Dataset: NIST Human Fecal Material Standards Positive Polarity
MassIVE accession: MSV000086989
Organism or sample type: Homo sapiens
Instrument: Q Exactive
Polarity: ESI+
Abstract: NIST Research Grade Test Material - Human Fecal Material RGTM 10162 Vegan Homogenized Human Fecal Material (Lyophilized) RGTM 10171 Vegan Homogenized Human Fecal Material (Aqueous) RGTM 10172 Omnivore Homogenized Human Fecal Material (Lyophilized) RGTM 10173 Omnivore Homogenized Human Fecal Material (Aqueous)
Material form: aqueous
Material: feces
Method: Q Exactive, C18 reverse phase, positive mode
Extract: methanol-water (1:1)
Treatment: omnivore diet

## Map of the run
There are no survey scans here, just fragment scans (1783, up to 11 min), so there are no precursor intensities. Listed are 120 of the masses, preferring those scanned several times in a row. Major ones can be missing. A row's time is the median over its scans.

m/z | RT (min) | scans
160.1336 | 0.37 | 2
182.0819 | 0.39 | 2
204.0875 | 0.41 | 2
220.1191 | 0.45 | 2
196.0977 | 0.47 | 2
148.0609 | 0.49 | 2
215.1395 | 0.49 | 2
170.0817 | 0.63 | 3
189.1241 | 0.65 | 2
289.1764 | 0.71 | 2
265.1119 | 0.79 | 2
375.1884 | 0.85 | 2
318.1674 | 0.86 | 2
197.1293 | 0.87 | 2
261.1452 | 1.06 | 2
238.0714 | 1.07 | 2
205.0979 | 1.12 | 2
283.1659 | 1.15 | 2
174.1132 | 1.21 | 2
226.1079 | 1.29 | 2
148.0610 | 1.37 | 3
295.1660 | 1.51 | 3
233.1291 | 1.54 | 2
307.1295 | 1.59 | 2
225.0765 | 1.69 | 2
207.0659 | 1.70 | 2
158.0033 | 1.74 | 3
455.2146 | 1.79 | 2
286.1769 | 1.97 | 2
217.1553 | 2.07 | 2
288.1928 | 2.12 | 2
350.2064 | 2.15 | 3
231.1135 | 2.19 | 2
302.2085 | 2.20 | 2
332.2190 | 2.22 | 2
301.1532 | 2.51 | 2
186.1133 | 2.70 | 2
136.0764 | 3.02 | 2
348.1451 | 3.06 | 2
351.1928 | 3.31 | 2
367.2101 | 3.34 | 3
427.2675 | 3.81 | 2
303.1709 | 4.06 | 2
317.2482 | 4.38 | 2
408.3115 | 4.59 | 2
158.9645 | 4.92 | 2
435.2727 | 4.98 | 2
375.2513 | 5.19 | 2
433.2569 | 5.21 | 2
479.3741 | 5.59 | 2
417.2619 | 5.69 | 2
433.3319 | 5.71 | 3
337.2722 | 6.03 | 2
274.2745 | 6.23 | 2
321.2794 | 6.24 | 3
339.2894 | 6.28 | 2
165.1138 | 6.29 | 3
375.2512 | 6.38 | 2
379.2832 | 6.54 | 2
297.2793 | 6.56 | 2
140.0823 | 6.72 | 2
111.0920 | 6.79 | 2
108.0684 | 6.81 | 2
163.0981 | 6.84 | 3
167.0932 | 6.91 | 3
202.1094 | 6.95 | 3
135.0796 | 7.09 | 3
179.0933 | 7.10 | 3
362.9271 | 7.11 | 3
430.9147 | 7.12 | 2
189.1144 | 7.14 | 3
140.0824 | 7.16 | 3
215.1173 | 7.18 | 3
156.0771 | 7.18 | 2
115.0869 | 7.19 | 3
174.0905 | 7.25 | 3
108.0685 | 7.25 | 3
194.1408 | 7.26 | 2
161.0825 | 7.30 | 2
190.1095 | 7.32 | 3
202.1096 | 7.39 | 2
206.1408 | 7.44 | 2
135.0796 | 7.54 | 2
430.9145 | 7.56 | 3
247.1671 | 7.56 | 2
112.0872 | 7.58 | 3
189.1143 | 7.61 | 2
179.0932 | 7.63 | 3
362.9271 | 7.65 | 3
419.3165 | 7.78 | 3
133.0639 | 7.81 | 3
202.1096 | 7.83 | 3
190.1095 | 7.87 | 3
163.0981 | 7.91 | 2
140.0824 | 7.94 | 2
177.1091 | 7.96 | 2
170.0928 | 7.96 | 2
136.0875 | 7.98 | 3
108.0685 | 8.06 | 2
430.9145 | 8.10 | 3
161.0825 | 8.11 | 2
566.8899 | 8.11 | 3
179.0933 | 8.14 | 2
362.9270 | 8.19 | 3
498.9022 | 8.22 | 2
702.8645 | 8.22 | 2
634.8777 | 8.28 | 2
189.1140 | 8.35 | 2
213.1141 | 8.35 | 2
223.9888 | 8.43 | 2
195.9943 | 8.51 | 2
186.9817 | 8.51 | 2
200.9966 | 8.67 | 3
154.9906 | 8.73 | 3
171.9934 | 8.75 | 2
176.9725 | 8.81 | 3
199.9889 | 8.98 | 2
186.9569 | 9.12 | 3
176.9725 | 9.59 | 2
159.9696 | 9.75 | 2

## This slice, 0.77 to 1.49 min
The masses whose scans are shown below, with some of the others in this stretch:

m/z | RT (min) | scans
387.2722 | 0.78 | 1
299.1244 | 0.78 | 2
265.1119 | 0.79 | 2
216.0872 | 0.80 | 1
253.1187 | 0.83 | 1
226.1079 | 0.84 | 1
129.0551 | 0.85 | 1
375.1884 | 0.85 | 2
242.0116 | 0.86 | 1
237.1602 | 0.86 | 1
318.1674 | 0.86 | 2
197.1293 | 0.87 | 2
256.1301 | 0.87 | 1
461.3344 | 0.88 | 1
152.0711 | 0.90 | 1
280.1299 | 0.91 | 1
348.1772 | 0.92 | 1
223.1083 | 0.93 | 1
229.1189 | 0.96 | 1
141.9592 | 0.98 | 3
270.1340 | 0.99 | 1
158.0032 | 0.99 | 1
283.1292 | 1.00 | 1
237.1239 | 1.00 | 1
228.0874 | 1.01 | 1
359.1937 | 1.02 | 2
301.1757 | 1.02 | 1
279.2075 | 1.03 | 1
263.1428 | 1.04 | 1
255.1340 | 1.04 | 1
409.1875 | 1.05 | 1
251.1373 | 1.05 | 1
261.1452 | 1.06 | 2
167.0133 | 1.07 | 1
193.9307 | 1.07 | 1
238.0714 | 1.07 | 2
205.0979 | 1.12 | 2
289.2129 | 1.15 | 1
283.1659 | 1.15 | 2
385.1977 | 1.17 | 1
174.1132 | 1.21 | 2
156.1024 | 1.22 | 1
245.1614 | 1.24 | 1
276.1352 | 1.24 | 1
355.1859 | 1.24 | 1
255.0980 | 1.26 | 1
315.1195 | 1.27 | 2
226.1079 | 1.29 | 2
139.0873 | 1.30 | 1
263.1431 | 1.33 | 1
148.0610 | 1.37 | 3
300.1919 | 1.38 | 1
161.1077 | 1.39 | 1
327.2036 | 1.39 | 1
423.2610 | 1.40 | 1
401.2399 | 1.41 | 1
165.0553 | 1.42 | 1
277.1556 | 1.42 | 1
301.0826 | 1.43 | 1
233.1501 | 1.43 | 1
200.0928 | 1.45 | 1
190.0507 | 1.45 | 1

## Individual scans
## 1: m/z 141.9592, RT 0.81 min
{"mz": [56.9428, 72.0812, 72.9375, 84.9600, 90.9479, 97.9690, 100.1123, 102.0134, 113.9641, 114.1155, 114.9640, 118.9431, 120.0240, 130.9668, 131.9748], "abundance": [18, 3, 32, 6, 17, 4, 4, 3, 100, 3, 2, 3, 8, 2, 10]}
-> Reads as inorganic or metal-containing ion.

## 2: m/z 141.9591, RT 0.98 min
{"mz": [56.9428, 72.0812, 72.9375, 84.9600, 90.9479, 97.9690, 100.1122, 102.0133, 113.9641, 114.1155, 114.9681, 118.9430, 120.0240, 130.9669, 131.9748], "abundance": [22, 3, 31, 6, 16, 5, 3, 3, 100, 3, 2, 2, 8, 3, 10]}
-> Reads as inorganic or metal-containing ion.

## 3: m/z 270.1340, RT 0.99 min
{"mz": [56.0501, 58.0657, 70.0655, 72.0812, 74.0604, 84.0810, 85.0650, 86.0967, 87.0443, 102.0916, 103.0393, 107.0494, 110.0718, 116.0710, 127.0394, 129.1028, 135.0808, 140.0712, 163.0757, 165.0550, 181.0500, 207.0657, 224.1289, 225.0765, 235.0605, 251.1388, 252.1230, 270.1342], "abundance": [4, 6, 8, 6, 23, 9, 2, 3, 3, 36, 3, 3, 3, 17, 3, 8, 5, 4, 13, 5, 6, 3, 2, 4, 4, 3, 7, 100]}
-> The ion is C13H20NO5+.
Peaks: m/z 56.0501 C3H6N+ | m/z 58.0657 C3H8N+ | m/z 70.0655 C4H8N+ | m/z 72.0812 C4H10N+ | m/z 74.0604 C3H8NO+ | m/z 84.0810 C5H10N+ | m/z 85.0650 C5H9O+ | m/z 86.0967 C5H12N+ | m/z 87.0443 C4H7O2+ | m/z 102.0916 C5H12NO+ | m/z 103.0393 C4H7O3+ | m/z 107.0494 C7H7O+ | m/z 116.0710 C5H10NO2+ | m/z 127.0394 C6H7O3+ | m/z 135.0808 C9H11O+ | m/z 140.0712 C7H10NO2+ | m/z 163.0757 C10H11O2+ | m/z 165.0550 C9H9O3+ | m/z 181.0500 C9H9O4+ loss of C4H11NO | m/z 207.0657 C11H11O4+ | m/z 224.1289 C12H18NO3+ loss of CH2O2 | m/z 225.0765 C11H13O5+ loss of C2H7N | m/z 252.1230 C13H18NO4+ loss of H2O | m/z 270.1342 precursor

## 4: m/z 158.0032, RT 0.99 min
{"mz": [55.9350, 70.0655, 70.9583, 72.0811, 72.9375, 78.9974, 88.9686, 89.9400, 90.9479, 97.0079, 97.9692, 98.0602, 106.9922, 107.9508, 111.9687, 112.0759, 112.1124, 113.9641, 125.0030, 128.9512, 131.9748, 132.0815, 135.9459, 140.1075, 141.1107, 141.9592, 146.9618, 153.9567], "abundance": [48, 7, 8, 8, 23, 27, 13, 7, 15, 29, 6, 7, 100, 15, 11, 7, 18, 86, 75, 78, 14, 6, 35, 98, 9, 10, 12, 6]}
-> Likely iron adduct ion: FeC5H10O2+.

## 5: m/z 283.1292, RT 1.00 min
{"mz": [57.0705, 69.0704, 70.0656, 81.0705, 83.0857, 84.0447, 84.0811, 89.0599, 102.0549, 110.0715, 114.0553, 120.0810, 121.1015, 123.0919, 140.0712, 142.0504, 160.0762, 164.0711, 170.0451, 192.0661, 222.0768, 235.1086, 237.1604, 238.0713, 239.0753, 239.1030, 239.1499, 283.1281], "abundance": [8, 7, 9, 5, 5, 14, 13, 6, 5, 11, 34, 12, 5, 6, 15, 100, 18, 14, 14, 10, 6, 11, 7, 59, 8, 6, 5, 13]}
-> The ion is C13H19N2O5+.
Peaks: m/z 57.0705 C4H9+ | m/z 69.0704 C5H9+ | m/z 70.0656 C4H8N+ | m/z 81.0705 C6H9+ | m/z 83.0857 C6H11+ | m/z 84.0447 C4H6NO+ | m/z 84.0811 C5H10N+ | m/z 89.0599 C4H9O2+ | m/z 102.0549 C4H8NO2+ | m/z 114.0553 C5H8NO2+ | m/z 120.0810 C8H10N+ | m/z 121.1015 C9H13+ | m/z 123.0919 C7H11N2+ | m/z 140.0712 C7H10NO2+ | m/z 142.0504 C6H8NO3+ | m/z 160.0762 C10H10NO+ | m/z 164.0711 C9H10NO2+ | m/z 170.0451 C7H8NO4+ | m/z 192.0661 C10H10NO3+ loss of C3H9NO2 | m/z 222.0768 C11H12NO4+ loss of C2H7NO | m/z 235.1086 C12H15N2O3+ loss of CH4O2 | m/z 238.0713 C11H12NO5+ loss of C2H7N | m/z 239.1030 C11H15N2O4+ loss of C2H4O | m/z 283.1281 precursor

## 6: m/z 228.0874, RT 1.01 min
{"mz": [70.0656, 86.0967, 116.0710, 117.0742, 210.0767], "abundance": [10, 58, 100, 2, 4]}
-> Ion C10H14NO5+, likely [M+H]+ of C10H13NO5; structure open. Class: Carboxylic acids and derivatives.
Peaks: m/z 70.0656 C4H8N+ | m/z 116.0710 C5H10NO2+ | m/z 210.0767 C10H12NO4+ loss of H2O

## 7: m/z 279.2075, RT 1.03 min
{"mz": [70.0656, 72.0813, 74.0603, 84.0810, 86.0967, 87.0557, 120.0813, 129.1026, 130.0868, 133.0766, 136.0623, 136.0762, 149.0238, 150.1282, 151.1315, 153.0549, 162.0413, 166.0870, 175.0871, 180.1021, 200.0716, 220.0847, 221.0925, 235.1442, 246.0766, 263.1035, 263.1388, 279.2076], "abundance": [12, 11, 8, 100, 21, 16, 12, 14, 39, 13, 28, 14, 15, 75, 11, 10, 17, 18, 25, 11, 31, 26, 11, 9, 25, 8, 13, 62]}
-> Ion formula probably C16H27N2O2+.
Peaks: m/z 70.0656 C4H8N+ | m/z 72.0813 C4H10N+ | m/z 74.0603 C3H8NO+ | m/z 84.0810 C5H10N+ | m/z 86.0967 C5H12N+ | m/z 87.0557 C3H7N2O+ | m/z 120.0813 C8H10N+ | m/z 129.1026 C6H13N2O+ | m/z 130.0868 C6H12NO2+ | m/z 133.0766 C8H9N2+ | m/z 136.0762 C8H10NO+ | m/z 150.1282 C10H16N+ | m/z 166.0870 C9H12NO2+ | m/z 180.1021 C10H14NO2+ loss of C6H13N | m/z 235.1442 C13H19N2O2+ loss of C3H8 | m/z 279.2076 precursor

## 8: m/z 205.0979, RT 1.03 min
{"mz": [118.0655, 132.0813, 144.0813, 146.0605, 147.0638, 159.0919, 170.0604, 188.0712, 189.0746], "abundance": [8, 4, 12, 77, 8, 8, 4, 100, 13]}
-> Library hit: Tryptophan; C11H12N2O2; [M+H]+; NC(Cc1c[nH]c2ccccc12)C(=O)O. The spectrum does not separate it from O=C(O)CNCc1c[nH]c2ccccc12. (Indoles and derivatives).
Peaks: m/z 118.0655 C8H8N+ loss of C3H5NO2 | m/z 132.0813 C9H10N+ loss of C2H3NO2 | m/z 144.0813 C10H10N+ loss of CH3NO2 | m/z 146.0605 C9H8NO+ loss of C2H5NO | m/z 159.0919 C10H11N2+ loss of CH2O2 | m/z 170.0604 C11H8NO+ loss of H2O + NH3 | m/z 188.0712 C11H10NO2+ loss of NH3

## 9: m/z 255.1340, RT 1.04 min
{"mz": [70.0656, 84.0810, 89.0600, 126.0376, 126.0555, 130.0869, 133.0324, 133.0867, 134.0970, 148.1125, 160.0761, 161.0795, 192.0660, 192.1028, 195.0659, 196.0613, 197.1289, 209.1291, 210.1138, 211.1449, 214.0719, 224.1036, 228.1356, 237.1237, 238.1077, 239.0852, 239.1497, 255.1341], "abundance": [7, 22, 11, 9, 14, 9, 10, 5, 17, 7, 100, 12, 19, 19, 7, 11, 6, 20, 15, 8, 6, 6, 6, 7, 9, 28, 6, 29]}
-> Ion formula probably C12H19N2O4+.
Peaks: m/z 70.0656 C4H8N+ | m/z 84.0810 C5H10N+ | m/z 89.0600 C4H9O2+ | m/z 126.0555 C6H8NO2+ | m/z 130.0869 C6H12NO2+ | m/z 133.0867 C6H13O3+ | m/z 134.0970 C9H12N+ | m/z 148.1125 C10H14N+ | m/z 160.0761 C10H10NO+ | m/z 192.0660 C10H10NO3+ | m/z 192.1028 C11H14NO2+ loss of CH5NO2 | m/z 195.0659 C10H11O4+ loss of C2H8N2 | m/z 196.0613 C9H10NO4+ loss of C3H9N | m/z 197.1289 C10H17N2O2+ loss of C2H2O2 | m/z 209.1291 C11H17N2O2+ loss of CH2O2 | m/z 210.1138 C11H16NO3+ loss of CH3NO | m/z 211.1449 C11H19N2O2+ loss of CO2 | m/z 237.1237 C12H17N2O3+ loss of H2O | m/z 238.1077 C12H16NO4+ loss of NH3 | m/z 255.1341 precursor

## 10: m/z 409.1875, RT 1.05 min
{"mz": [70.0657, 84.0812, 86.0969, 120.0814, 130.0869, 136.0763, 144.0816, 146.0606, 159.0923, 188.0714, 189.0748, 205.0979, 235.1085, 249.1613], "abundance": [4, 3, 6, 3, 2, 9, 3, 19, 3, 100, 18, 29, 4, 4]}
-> Elutes with scan 8, and the two masses fit one molecule, C11H12N2O2, as [M+H]+ there and [2M+H]+ here. That would make the ion C22H25N4O4+.
Peaks: m/z 70.0657 C4H8N+ | m/z 86.0969 C5H12N+ | m/z 136.0763 C8H10NO+ | m/z 146.0606 C9H8NO+ | m/z 188.0714 C11H10NO2+ | m/z 205.0979 C11H13N2O2+

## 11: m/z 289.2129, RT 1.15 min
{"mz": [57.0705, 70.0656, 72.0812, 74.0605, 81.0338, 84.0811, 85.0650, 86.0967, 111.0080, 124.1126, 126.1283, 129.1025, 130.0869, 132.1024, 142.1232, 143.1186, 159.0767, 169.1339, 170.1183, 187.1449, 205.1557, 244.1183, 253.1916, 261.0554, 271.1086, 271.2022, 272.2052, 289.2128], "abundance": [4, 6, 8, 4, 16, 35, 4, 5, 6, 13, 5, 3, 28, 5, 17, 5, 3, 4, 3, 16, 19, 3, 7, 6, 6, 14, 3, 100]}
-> Ion C14H29N2O4+, likely [M+H]+ of C14H28N2O4; structure open.
Peaks: m/z 57.0705 C4H9+ | m/z 70.0656 C4H8N+ | m/z 72.0812 C4H10N+ | m/z 74.0605 C3H8NO+ | m/z 81.0338 C5H5O+ | m/z 84.0811 C5H10N+ | m/z 85.0650 C5H9O+ | m/z 86.0967 C5H12N+ | m/z 111.0080 C5H3O3+ | m/z 124.1126 C8H14N+ | m/z 126.1283 C8H16N+ | m/z 129.1025 C6H13N2O+ | m/z 130.0869 C6H12NO2+ | m/z 132.1024 C6H14NO2+ | m/z 142.1232 C8H16NO+ | m/z 143.1186 C7H15N2O+ | m/z 159.0767 C6H11N2O3+ | m/z 169.1339 C9H17N2O+ | m/z 170.1183 C9H16NO2+ | m/z 187.1449 C9H19N2O2+ | m/z 205.1557 C9H21N2O3+ loss of C5H8O | m/z 253.1916 C14H25N2O2+ loss of 2 H2O | m/z 271.2022 C14H27N2O3+ loss of H2O | m/z 289.2128 precursor

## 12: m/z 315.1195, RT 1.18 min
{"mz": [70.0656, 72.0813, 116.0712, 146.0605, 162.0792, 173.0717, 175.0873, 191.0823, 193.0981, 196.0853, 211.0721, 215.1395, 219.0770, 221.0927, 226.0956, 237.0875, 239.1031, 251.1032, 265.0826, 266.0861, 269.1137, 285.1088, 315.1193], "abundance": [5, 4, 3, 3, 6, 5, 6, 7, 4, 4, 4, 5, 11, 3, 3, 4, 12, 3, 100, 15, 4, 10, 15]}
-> Ion C13H19N2O7+, likely [M+H]+ of C13H18N2O7; structure open. Class: Carboxylic acids and derivatives.
Peaks: m/z 70.0656 C4H8N+ | m/z 173.0717 C10H9N2O+ | m/z 175.0873 C10H11N2O+ | m/z 191.0823 C10H11N2O2+ | m/z 211.0721 C9H11N2O4+ | m/z 215.1395 C10H19N2O3+ loss of C3O4 | m/z 219.0770 C11H11N2O3+ | m/z 237.0875 C11H13N2O4+ loss of C2H6O3 | m/z 239.1031 C11H15N2O4+ loss of C2H4O3 | m/z 265.0826 C12H13N2O5+ | m/z 269.1137 C12H17N2O5+ loss of CH2O2 | m/z 285.1088 C12H17N2O6+ loss of CH2O | m/z 315.1193 precursor
Possible structures for C13H18N2O7 [M+H]+ (probability): 0.11 COC1=C(NC(CO)C(=O)O)C=C(CO)CC1=NCC(=O)O (in silico) | 0.89 not listed

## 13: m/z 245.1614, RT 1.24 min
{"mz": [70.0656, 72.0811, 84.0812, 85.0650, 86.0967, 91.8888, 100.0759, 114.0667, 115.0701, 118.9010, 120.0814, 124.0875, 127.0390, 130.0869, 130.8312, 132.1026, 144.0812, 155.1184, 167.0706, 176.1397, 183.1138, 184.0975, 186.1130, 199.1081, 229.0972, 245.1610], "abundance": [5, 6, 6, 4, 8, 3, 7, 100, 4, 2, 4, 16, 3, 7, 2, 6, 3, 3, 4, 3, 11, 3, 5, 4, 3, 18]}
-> Ion C10H21N4O3+, likely [M+H]+ of C10H20N4O3; structure open. Class: Carboxylic acids and derivatives.
Peaks: m/z 70.0656 C4H8N+ | m/z 72.0811 C4H10N+ | m/z 84.0812 C5H10N+ | m/z 86.0967 C5H12N+ | m/z 100.0759 C5H10NO+ | m/z 114.0667 C4H8N3O+ | m/z 120.0814 C8H10N+ | m/z 124.0875 C6H10N3+ | m/z 130.0869 C6H12NO2+ | m/z 132.1026 C6H14NO2+ | m/z 183.1138 C9H15N2O2+ loss of CH6N2O | m/z 186.1130 C9H16NO3+ loss of CH5N3 | m/z 199.1081 C9H15N2O3+ loss of CH6N2 | m/z 245.1610 precursor
Possible structures for C10H20N4O3 [M+H]+ (probability): 0.06 CCC(C)C(NC(=O)CN(C)C(=N)N)C(=O)O | 0.05 CC(C)CC(NC(=O)CN(C)C(=N)N)C(=O)O | 0.89 not listed

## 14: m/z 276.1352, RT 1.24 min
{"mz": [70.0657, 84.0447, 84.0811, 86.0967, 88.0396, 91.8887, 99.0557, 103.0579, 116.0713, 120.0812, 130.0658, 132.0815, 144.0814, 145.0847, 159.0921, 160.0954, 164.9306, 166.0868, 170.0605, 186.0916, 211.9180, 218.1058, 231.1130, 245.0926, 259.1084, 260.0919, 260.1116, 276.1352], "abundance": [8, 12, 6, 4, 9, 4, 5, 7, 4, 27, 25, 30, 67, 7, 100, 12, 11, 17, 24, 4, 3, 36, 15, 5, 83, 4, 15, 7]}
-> The ion is C14H18N3O3+. Class: Carboxylic acids and derivatives.
Peaks: m/z 70.0657 C4H8N+ | m/z 84.0447 C4H6NO+ | m/z 84.0811 C5H10N+ | m/z 86.0967 C5H12N+ | m/z 88.0396 C3H6NO2+ | m/z 99.0557 C4H7N2O+ | m/z 116.0713 C5H10NO2+ | m/z 120.0812 C8H10N+ | m/z 130.0658 C9H8N+ | m/z 132.0815 C9H10N+ | m/z 144.0814 C10H10N+ | m/z 159.0921 C10H11N2+ | m/z 166.0868 C9H12NO2+ | m/z 170.0605 C11H8NO+ | m/z 218.1058 C12H14N2O2+• | m/z 231.1130 C13H15N2O2+ loss of CH3NO | m/z 245.0926 C13H13N2O3+ loss of CH5N | m/z 259.1084 C14H15N2O3+ loss of NH3 | m/z 276.1352 precursor

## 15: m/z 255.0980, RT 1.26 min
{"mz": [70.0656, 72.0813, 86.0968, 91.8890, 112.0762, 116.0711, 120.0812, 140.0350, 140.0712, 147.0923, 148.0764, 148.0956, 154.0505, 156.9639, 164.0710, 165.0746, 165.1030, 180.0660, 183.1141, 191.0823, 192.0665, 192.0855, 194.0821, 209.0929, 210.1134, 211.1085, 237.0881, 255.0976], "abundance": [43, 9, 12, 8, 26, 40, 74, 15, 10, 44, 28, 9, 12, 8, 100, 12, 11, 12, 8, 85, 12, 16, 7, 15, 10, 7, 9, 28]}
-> The ion is C11H15N2O5+. Class: Carboxylic acids and derivatives.
Peaks: m/z 70.0656 C4H8N+ | m/z 72.0813 C4H10N+ | m/z 86.0968 C5H12N+ | m/z 112.0762 C6H10NO+ | m/z 116.0711 C5H10NO2+ | m/z 120.0812 C8H10N+ | m/z 140.0350 C6H6NO3+ | m/z 140.0712 C7H10NO2+ | m/z 147.0923 C9H11N2+ | m/z 148.0764 C9H10NO+ | m/z 154.0505 C7H8NO3+ | m/z 164.0710 C9H10NO2+ loss of C2H5NO3 | m/z 165.1030 C9H13N2O+ loss of C2H2O4 | m/z 180.0660 C9H10NO3+ loss of C2H5NO2 | m/z 183.1141 C9H15N2O2+ loss of C2O3 | m/z 191.0823 C10H11N2O2+ loss of CH2O2 + H2O | m/z 192.0665 C10H10NO3+ loss of CH5NO2 | m/z 194.0821 C10H12NO3+ loss of CH3NO2 | m/z 209.0929 C10H13N2O3+ loss of CH2O2 | m/z 211.1085 C10H15N2O3+ loss of CO2 | m/z 237.0881 C11H13N2O4+ loss of H2O | m/z 255.0976 precursor

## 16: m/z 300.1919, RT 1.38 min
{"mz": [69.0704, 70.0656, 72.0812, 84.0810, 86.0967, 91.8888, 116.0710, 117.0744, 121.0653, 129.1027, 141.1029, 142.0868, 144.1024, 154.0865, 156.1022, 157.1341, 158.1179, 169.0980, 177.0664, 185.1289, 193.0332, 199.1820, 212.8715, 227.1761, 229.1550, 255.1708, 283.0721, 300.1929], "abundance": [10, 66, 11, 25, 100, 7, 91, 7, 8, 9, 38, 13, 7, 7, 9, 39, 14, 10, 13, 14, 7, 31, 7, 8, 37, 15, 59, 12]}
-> Ion C14H26N3O4+, likely [M+H]+ of C14H25N3O4; structure open. Class: Carboxylic acids and derivatives.
Peaks: m/z 69.0704 C5H9+ | m/z 70.0656 C4H8N+ | m/z 72.0812 C4H10N+ | m/z 84.0810 C5H10N+ | m/z 86.0967 C5H12N+ | m/z 116.0710 C5H10NO2+ | m/z 121.0653 C8H9O+ | m/z 129.1027 C6H13N2O+ | m/z 141.1029 C7H13N2O+ | m/z 142.0868 C7H12NO2+ | m/z 144.1024 C7H14NO2+ | m/z 154.0865 C8H12NO2+ | m/z 156.1022 C8H14NO2+ | m/z 157.1341 C8H17N2O+ | m/z 158.1179 C8H16NO2+ | m/z 169.0980 C8H13N2O2+ | m/z 185.1289 C9H17N2O2+ | m/z 199.1820 C11H23N2O+ | m/z 227.1761 C12H23N2O2+ loss of C2H3NO2 | m/z 229.1550 C11H21N2O3+ loss of C3H5NO | m/z 255.1708 C13H23N2O3+ loss of CH3NO | m/z 300.1929 precursor
Possible structures for C14H25N3O4 [M+H]+ (probability): 0.50 Ala-Ile-Pro, CCC(C)C(NC(=O)C(C)N)C(=O)N1CCCC1C(=O)O | 0.04 Ala-Leu-Pro, CC(C)CC(NC(=O)C(C)N)C(=O)N1CCCC1C(=O)O | 0.03 Leu-Ala-Pro, CC(C)CC(N)C(=O)NC(C)C(=O)N1CCCC1C(=O)O | 0.43 not listed

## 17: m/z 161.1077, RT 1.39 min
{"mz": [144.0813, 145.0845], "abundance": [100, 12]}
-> Ion C10H13N2+, likely [M+H]+ of C10H12N2; structure open. Class: Indoles and derivatives.
Peaks: m/z 144.0813 C10H10N+ loss of NH3
Possible structures for C10H12N2 [M+H]+ (probability): 0.20 Tryptamine, NCCc1c[nH]c2ccccc12 | 0.80 not listed

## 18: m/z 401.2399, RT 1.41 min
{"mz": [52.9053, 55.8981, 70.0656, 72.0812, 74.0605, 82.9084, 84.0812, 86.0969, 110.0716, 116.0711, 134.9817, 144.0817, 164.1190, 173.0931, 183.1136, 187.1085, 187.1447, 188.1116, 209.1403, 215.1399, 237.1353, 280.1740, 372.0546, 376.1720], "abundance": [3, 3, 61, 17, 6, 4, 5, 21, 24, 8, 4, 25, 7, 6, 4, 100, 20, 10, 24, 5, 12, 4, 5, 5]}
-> Ion C18H33N4O6+, likely [M+H]+ of C18H32N4O6; structure open. Class: Polypeptides.
Peaks: m/z 70.0656 C4H8N+ | m/z 72.0812 C4H10N+ | m/z 74.0605 C3H8NO+ | m/z 84.0812 C5H10N+ | m/z 86.0969 C5H12N+ | m/z 110.0716 C5H8N3+ | m/z 116.0711 C5H10NO2+ | m/z 144.0817 C10H10N+ | m/z 164.1190 C9H14N3+ | m/z 173.0931 C7H13N2O3+ | m/z 183.1136 C9H15N2O2+ | m/z 187.1085 C8H15N2O3+ | m/z 187.1447 C9H19N2O2+ | m/z 209.1403 C10H17N4O+ | m/z 215.1399 C10H19N2O3+ | m/z 237.1353 C11H17N4O2+
Possible structures for C18H32N4O6 [M+H]+ (probability): 0.08 CCC(C)C(NC(=O)C(N)C(C)O)C(=O)N1CCCC1C(=O)NC(C)C(=O)O (in silico) | 0.06 CC(C)CC(NC(=O)C(N)C(C)O)C(=O)N1CCCC1C(=O)NC(C)C(=O)O (in silico) | 0.86 not listed

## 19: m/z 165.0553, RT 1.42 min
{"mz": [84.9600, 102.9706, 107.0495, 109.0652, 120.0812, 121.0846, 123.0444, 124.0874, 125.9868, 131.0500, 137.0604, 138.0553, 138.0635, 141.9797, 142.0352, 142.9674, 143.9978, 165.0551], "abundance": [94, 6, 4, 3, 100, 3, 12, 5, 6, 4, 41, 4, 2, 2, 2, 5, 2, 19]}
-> Neutral losses: CO to 137.0604, C2H2O to 123.0444. Fragments with one fitting formula: 137.0604 C8H9O2+, 123.0444 C7H7O2+.

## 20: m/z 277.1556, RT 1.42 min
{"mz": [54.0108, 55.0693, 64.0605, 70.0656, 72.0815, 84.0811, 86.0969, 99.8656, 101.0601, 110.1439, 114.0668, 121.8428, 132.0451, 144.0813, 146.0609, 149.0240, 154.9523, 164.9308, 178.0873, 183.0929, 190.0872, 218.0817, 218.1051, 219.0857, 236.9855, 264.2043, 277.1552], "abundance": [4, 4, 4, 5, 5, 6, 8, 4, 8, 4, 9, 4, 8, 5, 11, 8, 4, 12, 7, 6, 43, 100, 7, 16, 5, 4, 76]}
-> Ion formula probably C15H21N2O3+.
Peaks: m/z 70.0656 C4H8N+ | m/z 72.0815 C4H10N+ | m/z 84.0811 C5H10N+ | m/z 86.0969 C5H12N+ | m/z 101.0601 C5H9O2+ | m/z 132.0451 C8H6NO+ | m/z 144.0813 C10H10N+ | m/z 146.0609 C9H8NO+ | m/z 149.0240 C8H5O3+ | m/z 178.0873 C10H12NO2+ loss of C5H9NO | m/z 183.0929 C12H11N2+ | m/z 190.0872 C11H12NO2+ loss of C4H9NO | m/z 218.0817 C12H12NO3+ loss of C3H9N | m/z 277.1552 precursor
Possible structures for C15H21N2O3 [M]+ (probability): 0.13 C[N+](C)(C)CCOC(=O)CC1C(=O)Nc2ccccc21 (in silico) | 0.87 not listed

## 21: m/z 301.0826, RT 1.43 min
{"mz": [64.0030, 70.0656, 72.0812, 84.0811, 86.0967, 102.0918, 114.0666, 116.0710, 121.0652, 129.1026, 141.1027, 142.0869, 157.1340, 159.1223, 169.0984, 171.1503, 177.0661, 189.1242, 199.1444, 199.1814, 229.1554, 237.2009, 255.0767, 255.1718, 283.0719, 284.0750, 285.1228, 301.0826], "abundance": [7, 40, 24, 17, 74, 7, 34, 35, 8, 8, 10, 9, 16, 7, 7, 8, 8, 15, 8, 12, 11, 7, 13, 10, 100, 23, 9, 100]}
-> [M+H]+ of C15H12N2O5; best candidate, uncertain: CN(C)c1ccc2nc3c(C(=O)O)cc(=O)c(O)c-3oc2c1.

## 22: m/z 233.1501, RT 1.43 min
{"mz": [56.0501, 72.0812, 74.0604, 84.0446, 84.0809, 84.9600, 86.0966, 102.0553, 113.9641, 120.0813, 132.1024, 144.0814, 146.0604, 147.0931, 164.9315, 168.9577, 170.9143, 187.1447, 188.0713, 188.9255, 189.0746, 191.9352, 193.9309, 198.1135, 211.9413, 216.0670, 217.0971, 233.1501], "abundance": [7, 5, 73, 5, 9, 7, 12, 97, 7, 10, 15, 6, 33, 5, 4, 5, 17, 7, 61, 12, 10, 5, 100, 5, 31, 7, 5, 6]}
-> Ion C10H21N2O4+, likely [M+H]+ of C10H20N2O4; structure open. Much of the strong signal is not assigned to this ion.

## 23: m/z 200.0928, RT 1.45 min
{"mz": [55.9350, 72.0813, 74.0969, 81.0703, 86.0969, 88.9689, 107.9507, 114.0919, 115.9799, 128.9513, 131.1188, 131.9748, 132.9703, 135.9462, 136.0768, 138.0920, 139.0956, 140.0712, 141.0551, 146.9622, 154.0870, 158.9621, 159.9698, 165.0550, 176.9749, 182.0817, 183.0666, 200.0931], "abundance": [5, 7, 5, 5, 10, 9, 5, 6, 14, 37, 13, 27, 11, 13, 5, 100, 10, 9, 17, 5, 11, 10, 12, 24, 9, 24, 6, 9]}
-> Ion formula probably C9H14NO4+.
Peaks: m/z 72.0813 C4H10N+ | m/z 81.0703 C6H9+ | m/z 86.0969 C5H12N+ | m/z 114.0919 C6H12NO+ loss of C3H2O3 | m/z 136.0768 C8H10NO+ loss of CH2O2 + H2O | m/z 138.0920 C8H12NO+ loss of CH2O3 | m/z 140.0712 C7H10NO2+ loss of C2H4O2 | m/z 141.0551 C7H9O3+ loss of C2H5NO | m/z 154.0870 C8H12NO2+ loss of CH2O2 | m/z 165.0550 C9H9O3+ loss of H2O + NH3 | m/z 182.0817 C9H12NO3+ loss of H2O | m/z 183.0666 C9H11O4+ loss of NH3 | m/z 200.0931 precursor

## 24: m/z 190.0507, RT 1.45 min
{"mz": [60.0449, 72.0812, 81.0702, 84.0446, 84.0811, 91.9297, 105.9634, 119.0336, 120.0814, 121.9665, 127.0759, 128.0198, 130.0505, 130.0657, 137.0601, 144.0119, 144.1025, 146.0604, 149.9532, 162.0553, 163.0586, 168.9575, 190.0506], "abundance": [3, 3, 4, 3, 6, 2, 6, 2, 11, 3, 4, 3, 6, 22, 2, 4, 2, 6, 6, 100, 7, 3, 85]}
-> [M+H]+ of C10H7NO3; best candidate, uncertain: Kynurenic acid, O=C(O)c1cc(=O)c2ccccc2[nH]1. Class: Quinolines and derivatives. A better scan would help confirm this.
Peaks: m/z 146.0604 C9H8NO+ loss of CO2 | m/z 162.0553 C9H8NO2+ loss of CO | m/z 190.0506 precursor
Possible structures for C10H7NO3 [M+H]+ (probability): 0.51 Kynurenic acid, O=C(O)c1cc(=O)c2ccccc2[nH]1 | 0.05 8-hydroxy-2-quinolinecarboxylic acid, O=C(O)c1ccc2cccc(O)c2n1 | 0.44 not listed

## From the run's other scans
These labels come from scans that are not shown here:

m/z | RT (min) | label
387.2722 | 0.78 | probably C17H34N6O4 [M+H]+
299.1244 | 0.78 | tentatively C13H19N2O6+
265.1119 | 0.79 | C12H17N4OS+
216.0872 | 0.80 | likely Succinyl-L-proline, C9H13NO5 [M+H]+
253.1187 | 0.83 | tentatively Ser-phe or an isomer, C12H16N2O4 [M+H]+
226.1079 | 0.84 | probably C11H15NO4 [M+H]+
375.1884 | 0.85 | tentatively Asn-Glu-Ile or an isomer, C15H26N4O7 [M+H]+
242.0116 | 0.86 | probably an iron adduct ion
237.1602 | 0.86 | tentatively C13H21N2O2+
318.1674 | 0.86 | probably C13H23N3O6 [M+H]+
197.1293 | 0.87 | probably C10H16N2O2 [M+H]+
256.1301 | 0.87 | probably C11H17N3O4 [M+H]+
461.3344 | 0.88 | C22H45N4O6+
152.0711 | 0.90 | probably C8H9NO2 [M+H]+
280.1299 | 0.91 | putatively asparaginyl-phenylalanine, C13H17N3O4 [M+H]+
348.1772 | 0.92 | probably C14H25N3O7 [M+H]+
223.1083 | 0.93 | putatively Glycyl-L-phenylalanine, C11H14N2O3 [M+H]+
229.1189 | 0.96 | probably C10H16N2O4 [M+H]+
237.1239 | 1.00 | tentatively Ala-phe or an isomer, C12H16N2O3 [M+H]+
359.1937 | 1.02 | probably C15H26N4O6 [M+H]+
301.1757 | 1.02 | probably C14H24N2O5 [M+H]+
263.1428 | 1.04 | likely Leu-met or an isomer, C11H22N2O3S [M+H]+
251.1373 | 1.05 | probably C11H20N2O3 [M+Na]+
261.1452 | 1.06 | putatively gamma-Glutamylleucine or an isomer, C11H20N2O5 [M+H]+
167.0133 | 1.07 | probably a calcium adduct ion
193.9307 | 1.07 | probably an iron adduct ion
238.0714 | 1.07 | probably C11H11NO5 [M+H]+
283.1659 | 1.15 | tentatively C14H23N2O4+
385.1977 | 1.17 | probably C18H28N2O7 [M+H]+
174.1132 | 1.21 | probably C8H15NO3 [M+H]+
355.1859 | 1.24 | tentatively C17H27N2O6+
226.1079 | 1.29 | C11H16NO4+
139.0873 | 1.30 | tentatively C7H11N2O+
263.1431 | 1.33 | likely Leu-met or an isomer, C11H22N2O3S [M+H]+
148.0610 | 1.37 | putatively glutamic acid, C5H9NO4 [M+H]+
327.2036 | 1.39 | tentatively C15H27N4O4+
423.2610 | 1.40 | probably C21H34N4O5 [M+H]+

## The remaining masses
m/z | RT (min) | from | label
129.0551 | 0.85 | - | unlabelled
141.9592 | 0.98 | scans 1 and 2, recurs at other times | probably an inorganic or metal-containing ion (perhaps background, or a peak's tail)
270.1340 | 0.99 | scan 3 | C13H20NO5+
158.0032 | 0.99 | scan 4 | probably an iron adduct ion
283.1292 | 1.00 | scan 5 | C13H19N2O5+
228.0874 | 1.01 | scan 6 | probably C10H13NO5 [M+H]+
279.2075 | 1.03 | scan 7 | tentatively C16H27N2O2+
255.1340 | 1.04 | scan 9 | tentatively C12H19N2O4+
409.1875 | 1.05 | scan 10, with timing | probably [2M+H]+ of the molecule that gives 205.0979 (putatively Tryptophan or an isomer)
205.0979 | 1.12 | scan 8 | putatively Tryptophan or an isomer, C11H12N2O2 [M+H]+
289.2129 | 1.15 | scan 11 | probably C14H28N2O4 [M+H]+
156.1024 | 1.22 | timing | probably [M+H-H2O]+ of the molecule that gives 174.1132 (C8H15NO3)
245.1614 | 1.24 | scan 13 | probably C10H20N4O3 [M+H]+
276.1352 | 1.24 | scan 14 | C14H18N3O3+
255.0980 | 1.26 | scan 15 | C11H15N2O5+
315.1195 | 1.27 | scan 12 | probably C13H18N2O7 [M+H]+
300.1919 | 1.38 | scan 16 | probably C14H25N3O4 [M+H]+
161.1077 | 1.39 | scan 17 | probably C10H12N2 [M+H]+
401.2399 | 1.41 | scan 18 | probably C18H32N4O6 [M+H]+
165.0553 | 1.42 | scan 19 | unlabelled
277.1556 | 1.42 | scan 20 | tentatively C15H21N2O3+
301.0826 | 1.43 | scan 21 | tentatively CN(C)c1ccc2nc3c(C(=O)O)cc(=O)c(O)c-3oc2c1, C15H12N2O5 [M+H]+
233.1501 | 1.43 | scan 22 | probably C10H20N2O4 [M+H]+ (the spectrum may be mixed)
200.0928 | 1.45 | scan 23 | tentatively C9H14NO4+
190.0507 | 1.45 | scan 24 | tentatively Kynurenic acid, C10H7NO3 [M+H]+

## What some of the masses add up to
- At 1.12 min, 2 masses probably come from one molecule, putatively Tryptophan or an isomer (C11H12N2O2): 205.0979 [M+H]+ and 409.1875 [2M+H]+.
- At 1.21 min, 2 masses probably come from one molecule, C8H15NO3: 174.1132 [M+H]+ and 156.1024 [M+H-H2O]+.